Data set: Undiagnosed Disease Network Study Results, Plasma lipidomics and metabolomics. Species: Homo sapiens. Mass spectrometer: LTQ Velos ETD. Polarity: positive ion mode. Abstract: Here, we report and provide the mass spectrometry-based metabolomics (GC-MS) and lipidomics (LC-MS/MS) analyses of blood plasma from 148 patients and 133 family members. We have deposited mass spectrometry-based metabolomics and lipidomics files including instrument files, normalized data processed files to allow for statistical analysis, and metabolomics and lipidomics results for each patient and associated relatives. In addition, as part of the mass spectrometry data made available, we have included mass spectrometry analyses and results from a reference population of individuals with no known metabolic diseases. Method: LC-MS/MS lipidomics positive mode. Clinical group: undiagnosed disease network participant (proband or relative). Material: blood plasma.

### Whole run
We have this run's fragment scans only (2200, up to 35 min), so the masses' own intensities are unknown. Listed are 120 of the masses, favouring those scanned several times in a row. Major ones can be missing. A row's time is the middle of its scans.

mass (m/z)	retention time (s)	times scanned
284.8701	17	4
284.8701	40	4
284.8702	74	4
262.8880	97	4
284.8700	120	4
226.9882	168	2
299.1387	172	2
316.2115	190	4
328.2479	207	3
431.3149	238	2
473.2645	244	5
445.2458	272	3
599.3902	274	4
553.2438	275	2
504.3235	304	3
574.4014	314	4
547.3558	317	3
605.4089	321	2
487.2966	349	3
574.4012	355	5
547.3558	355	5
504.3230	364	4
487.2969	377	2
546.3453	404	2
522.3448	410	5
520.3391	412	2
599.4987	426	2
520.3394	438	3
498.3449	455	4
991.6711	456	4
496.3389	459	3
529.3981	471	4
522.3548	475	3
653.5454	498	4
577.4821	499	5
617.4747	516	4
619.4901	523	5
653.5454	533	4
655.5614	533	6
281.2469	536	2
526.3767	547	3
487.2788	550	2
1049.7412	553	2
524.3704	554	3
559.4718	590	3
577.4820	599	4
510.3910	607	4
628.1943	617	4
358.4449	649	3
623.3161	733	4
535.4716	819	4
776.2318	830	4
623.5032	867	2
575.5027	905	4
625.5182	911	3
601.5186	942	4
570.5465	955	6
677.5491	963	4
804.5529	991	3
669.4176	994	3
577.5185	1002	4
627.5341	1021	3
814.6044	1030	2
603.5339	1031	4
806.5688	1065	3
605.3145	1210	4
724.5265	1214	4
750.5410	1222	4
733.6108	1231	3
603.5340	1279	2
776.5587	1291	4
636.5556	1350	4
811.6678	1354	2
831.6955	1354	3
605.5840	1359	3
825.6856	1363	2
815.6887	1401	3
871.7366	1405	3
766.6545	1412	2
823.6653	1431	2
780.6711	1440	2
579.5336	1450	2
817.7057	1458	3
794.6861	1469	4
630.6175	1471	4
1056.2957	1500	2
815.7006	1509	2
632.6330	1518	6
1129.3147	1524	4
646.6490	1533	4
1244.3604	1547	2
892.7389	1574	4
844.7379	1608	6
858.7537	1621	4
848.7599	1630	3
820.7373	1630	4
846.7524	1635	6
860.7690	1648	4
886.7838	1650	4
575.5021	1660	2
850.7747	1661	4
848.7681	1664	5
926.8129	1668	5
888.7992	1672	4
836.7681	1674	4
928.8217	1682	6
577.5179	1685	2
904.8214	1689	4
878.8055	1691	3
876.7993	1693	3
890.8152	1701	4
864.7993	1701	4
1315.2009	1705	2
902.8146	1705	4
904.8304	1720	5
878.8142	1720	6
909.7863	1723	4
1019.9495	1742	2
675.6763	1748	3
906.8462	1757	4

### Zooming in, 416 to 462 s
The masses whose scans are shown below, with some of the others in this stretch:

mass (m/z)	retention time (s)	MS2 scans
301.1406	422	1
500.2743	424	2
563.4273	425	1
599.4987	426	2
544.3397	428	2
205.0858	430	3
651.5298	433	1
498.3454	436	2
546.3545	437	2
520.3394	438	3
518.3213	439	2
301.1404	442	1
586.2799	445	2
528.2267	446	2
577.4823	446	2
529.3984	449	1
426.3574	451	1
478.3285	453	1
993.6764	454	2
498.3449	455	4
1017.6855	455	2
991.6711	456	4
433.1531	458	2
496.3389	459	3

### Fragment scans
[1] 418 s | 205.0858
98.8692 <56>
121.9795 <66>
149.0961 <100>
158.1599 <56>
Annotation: Tentative composition C12H13O3+.

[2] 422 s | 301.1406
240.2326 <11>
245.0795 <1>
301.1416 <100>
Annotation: Tentative composition C16H22NaO4+. A better scan would help confirm this.

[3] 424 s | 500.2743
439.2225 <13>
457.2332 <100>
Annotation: Tentatively the lipid LPE 18:2 (C23H44NO7P, [M+Na]+).
Peak formulas, by exact mass: 457.2332 = C21H39NaO7P+ (C2H5N lost) | 439.2225 = C21H37NaO6P+ (C2H7NO lost)

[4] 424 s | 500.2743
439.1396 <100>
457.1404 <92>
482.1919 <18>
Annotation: Ion formula C23H44NNaO7P+; adduct and structure open. A better scan would help confirm this. Some main peaks are unassigned, so the spectrum may be mixed.

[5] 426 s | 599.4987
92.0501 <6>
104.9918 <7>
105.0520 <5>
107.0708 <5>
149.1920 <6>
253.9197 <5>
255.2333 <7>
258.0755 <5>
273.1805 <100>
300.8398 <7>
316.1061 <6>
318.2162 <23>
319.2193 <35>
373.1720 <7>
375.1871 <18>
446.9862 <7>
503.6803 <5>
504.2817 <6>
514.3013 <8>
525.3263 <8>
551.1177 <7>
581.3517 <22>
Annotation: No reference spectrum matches. No formula scored well. By mass alone: 107.0708 C4H11O3+, 92.0501 C6H6N+.

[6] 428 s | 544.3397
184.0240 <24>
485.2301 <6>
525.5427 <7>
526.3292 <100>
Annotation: Tentatively the lipid LPC 20:4 (C28H50NO7P, [M+H]+). A better scan would help confirm this.
Peak formulas, by exact mass: 526.3292 = C28H49NO6P+ (H2O lost)

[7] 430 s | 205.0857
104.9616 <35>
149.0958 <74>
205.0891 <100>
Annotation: Ion formula C12H13O3+; adduct and structure open. A better scan would help confirm this.
Peak formulas, by exact mass: 149.0958 = C10H13O+ (C2O2 lost)

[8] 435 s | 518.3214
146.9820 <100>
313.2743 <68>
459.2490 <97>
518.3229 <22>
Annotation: Tentatively the lipid LPC 16:0 (C24H50NO7P, [M+Na]+).
Peak formulas, by exact mass: 518.3229 = C24H50NNaO7P+ precursor | 459.2490 = C21H41NaO7P+ (C3H9N lost) | 313.2743 = C19H37O3+ | 146.9820 = C2H5NaO4P+

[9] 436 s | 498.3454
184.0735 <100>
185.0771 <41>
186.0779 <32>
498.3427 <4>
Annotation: Ion formula C24H51NO7P+; adduct and structure open. Likely class: Glycerophospholipids. The selected precursor is its M+2 isotope peak.

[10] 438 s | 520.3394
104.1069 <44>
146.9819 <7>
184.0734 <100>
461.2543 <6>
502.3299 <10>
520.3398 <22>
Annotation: C26H51NO7P+; most likely C26H50NO7P as [M+H]+. No structure assigned. Likely class: Glycerophospholipids.
Peak formulas, by exact mass: 520.3398 = C26H51NO7P+ precursor | 502.3299 = C26H49NO6P+ (H2O lost) | 184.0734 = C5H15NO4P+ | 104.1069 = C5H14NO+

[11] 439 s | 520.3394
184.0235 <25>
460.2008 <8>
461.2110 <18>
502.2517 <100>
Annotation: Tentative composition C26H51NO7P+. Some main peaks are unassigned, so the spectrum may be mixed.

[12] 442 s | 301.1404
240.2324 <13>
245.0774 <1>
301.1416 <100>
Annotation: Ion formula C16H22NaO4+; adduct and structure open. Another ion of the same compound would help confirm this.

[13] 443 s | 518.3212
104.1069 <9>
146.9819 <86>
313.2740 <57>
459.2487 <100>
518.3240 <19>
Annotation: Tentatively the lipid LPC 16:0 (C24H50NO7P, [M+Na]+).
Peak formulas, by exact mass: 518.3240 = C24H50NNaO7P+ precursor | 459.2487 = C21H41NaO7P+ (C3H9N lost) | 313.2740 = C19H37O3+ | 146.9819 = C2H5NaO4P+ | 104.1069 = C5H14NO+

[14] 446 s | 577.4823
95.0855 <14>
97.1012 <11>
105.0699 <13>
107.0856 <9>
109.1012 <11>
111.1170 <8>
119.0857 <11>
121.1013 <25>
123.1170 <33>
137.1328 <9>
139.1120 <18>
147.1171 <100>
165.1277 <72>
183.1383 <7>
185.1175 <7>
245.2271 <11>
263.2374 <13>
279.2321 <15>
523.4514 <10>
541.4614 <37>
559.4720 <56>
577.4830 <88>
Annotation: Tentative composition C36H65O5+. A better scan would help confirm this.
Peak formulas, by exact mass: 577.4830 = C36H65O5+ precursor | 559.4720 = C36H63O4+ (H2O lost) | 541.4614 = C36H61O3+ (2 H2O lost) | 523.4514 = C36H59O2+ (3 H2O lost) | 279.2321 = C18H31O2+ | 263.2374 = C18H31O+ | 245.2271 = C18H29+ | 185.1175 = C10H17O3+ | 183.1383 = C11H19O2+ | 165.1277 = C11H17O+ | 147.1171 = C11H15+ | 139.1120 = C9H15O+ | 137.1328 = C10H17+ | 123.1170 = C9H15+ | 121.1013 = C9H13+ | 119.0857 = C9H11+ | 111.1170 = C8H15+ | 109.1012 = C8H13+ | 107.0856 = C8H11+ | 105.0699 = C8H9+ | 97.1012 = C7H13+ | 95.0855 = C7H11+

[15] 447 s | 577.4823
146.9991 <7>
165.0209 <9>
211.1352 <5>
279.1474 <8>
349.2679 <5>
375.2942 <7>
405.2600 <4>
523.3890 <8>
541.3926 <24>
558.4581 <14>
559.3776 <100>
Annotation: Tentative composition C36H65O5+. A better scan would help confirm this. Some main peaks are unassigned, so the spectrum may be mixed.

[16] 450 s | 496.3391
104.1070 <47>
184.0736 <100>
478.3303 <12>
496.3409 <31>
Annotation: Fragments are those of a lysophosphatidylcholine. Mass fits LPC 16:0, C24H50NO7P, as [M+H]+.
Peak formulas, by exact mass: 496.3409 = C24H51NO7P+ precursor | 478.3303 = C24H49NO6P+ (H2O lost) | 184.0736 = C5H15NO4P+ | 104.1070 = C5H14NO+

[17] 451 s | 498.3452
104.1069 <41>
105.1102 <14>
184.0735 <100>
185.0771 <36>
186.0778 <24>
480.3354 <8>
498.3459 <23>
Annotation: Ion formula C24H51NO7P+; adduct and structure open. The selected precursor is its M+2 isotope peak.

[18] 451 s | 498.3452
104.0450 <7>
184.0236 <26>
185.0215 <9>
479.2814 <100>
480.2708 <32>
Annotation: Ion formula C24H51NO7P+; adduct and structure open. The selected precursor is its M+2 isotope peak.

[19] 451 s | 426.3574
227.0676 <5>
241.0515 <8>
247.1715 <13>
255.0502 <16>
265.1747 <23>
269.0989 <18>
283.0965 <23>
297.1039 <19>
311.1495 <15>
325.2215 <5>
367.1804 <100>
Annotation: Ion formula C25H48NO4+; adduct and structure open. A better scan would help confirm this. Some main peaks are unassigned, so the spectrum may be mixed.

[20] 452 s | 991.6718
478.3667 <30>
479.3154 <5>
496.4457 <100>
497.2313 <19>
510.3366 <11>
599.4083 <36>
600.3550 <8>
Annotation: Comes out with scan 16, and together they fit one molecule, C24H50NO7P, as [M+H]+ there and [2M+H]+ here. So this ion is probably C48H101N2O14P2+.

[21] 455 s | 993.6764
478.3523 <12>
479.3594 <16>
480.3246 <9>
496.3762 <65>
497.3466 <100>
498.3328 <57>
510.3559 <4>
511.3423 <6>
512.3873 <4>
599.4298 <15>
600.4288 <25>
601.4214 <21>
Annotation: Tentative composition C48H101N2O14P2+. The selected precursor is its M+2 isotope peak.

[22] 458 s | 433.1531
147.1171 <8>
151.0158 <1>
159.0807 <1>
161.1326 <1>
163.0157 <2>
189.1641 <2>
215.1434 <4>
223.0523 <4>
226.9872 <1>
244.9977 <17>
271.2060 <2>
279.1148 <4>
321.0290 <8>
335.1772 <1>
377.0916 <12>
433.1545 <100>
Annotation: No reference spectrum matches. Formula candidates: C24H27NaO4P+, score 0.24. Neutral losses: C4H8 to 377.0916. By mass alone: 161.1326 C12H17+, 147.1171 C11H15+.

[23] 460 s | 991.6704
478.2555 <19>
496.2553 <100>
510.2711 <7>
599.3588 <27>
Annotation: Comes out with scan 16, and the two masses fit one molecule, C24H50NO7P, as [M+H]+ there and [2M+H]+ here. That would make the ion C48H101N2O14P2+.
Peak formulas, by exact mass: 599.3588 = C27H57N2O8P2+ | 510.2711 = C26H40NO9+ | 478.2555 = C22H41NO8P+

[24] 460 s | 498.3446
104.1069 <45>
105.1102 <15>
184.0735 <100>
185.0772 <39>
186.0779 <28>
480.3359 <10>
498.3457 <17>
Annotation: Tentative composition C24H51NO7P+. The selected precursor is its M+2 isotope peak.

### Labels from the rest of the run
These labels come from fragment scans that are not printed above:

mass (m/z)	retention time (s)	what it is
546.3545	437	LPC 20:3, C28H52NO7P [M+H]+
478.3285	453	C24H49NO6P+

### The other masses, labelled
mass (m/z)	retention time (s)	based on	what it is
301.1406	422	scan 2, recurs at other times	tentatively C16H22NaO4+ (perhaps background, or a peak's tail)
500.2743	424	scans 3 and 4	tentatively LPE 18:2, C23H44NO7P [M+Na]+
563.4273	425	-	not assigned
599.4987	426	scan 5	not assigned
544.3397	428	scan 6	tentatively LPC 20:4, C28H50NO7P [M+H]+
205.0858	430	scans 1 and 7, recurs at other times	tentatively C12H13O3+ (perhaps background, or a peak's tail)
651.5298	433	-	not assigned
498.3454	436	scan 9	perhaps an isotope peak of C24H51NO7P+
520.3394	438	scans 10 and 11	probably C26H50NO7P [M+H]+
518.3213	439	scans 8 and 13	tentatively LPC 16:0, C24H50NO7P [M+Na]+
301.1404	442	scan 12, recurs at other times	probably C16H22NaO4+ (perhaps background, or a peak's tail)
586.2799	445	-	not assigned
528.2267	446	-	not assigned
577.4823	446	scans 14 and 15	tentatively C36H65O5+
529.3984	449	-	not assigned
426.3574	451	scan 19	probably C25H48NO4+ (the spectrum may be mixed)
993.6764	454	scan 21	perhaps an isotope peak of C48H101N2O14P2+
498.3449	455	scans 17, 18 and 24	perhaps an isotope peak of C24H51NO7P+
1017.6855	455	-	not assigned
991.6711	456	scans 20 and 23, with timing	probably [2M+H]+ of the molecule that gives 496.3389 (LPC 16:0)
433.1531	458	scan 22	not assigned
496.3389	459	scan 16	LPC 16:0, C24H50NO7P [M+H]+

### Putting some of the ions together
- At 459 s, 2 masses probably come from one molecule, LPC 16:0 (C24H50NO7P): 496.3389 [M+H]+ and 991.6711 [2M+H]+.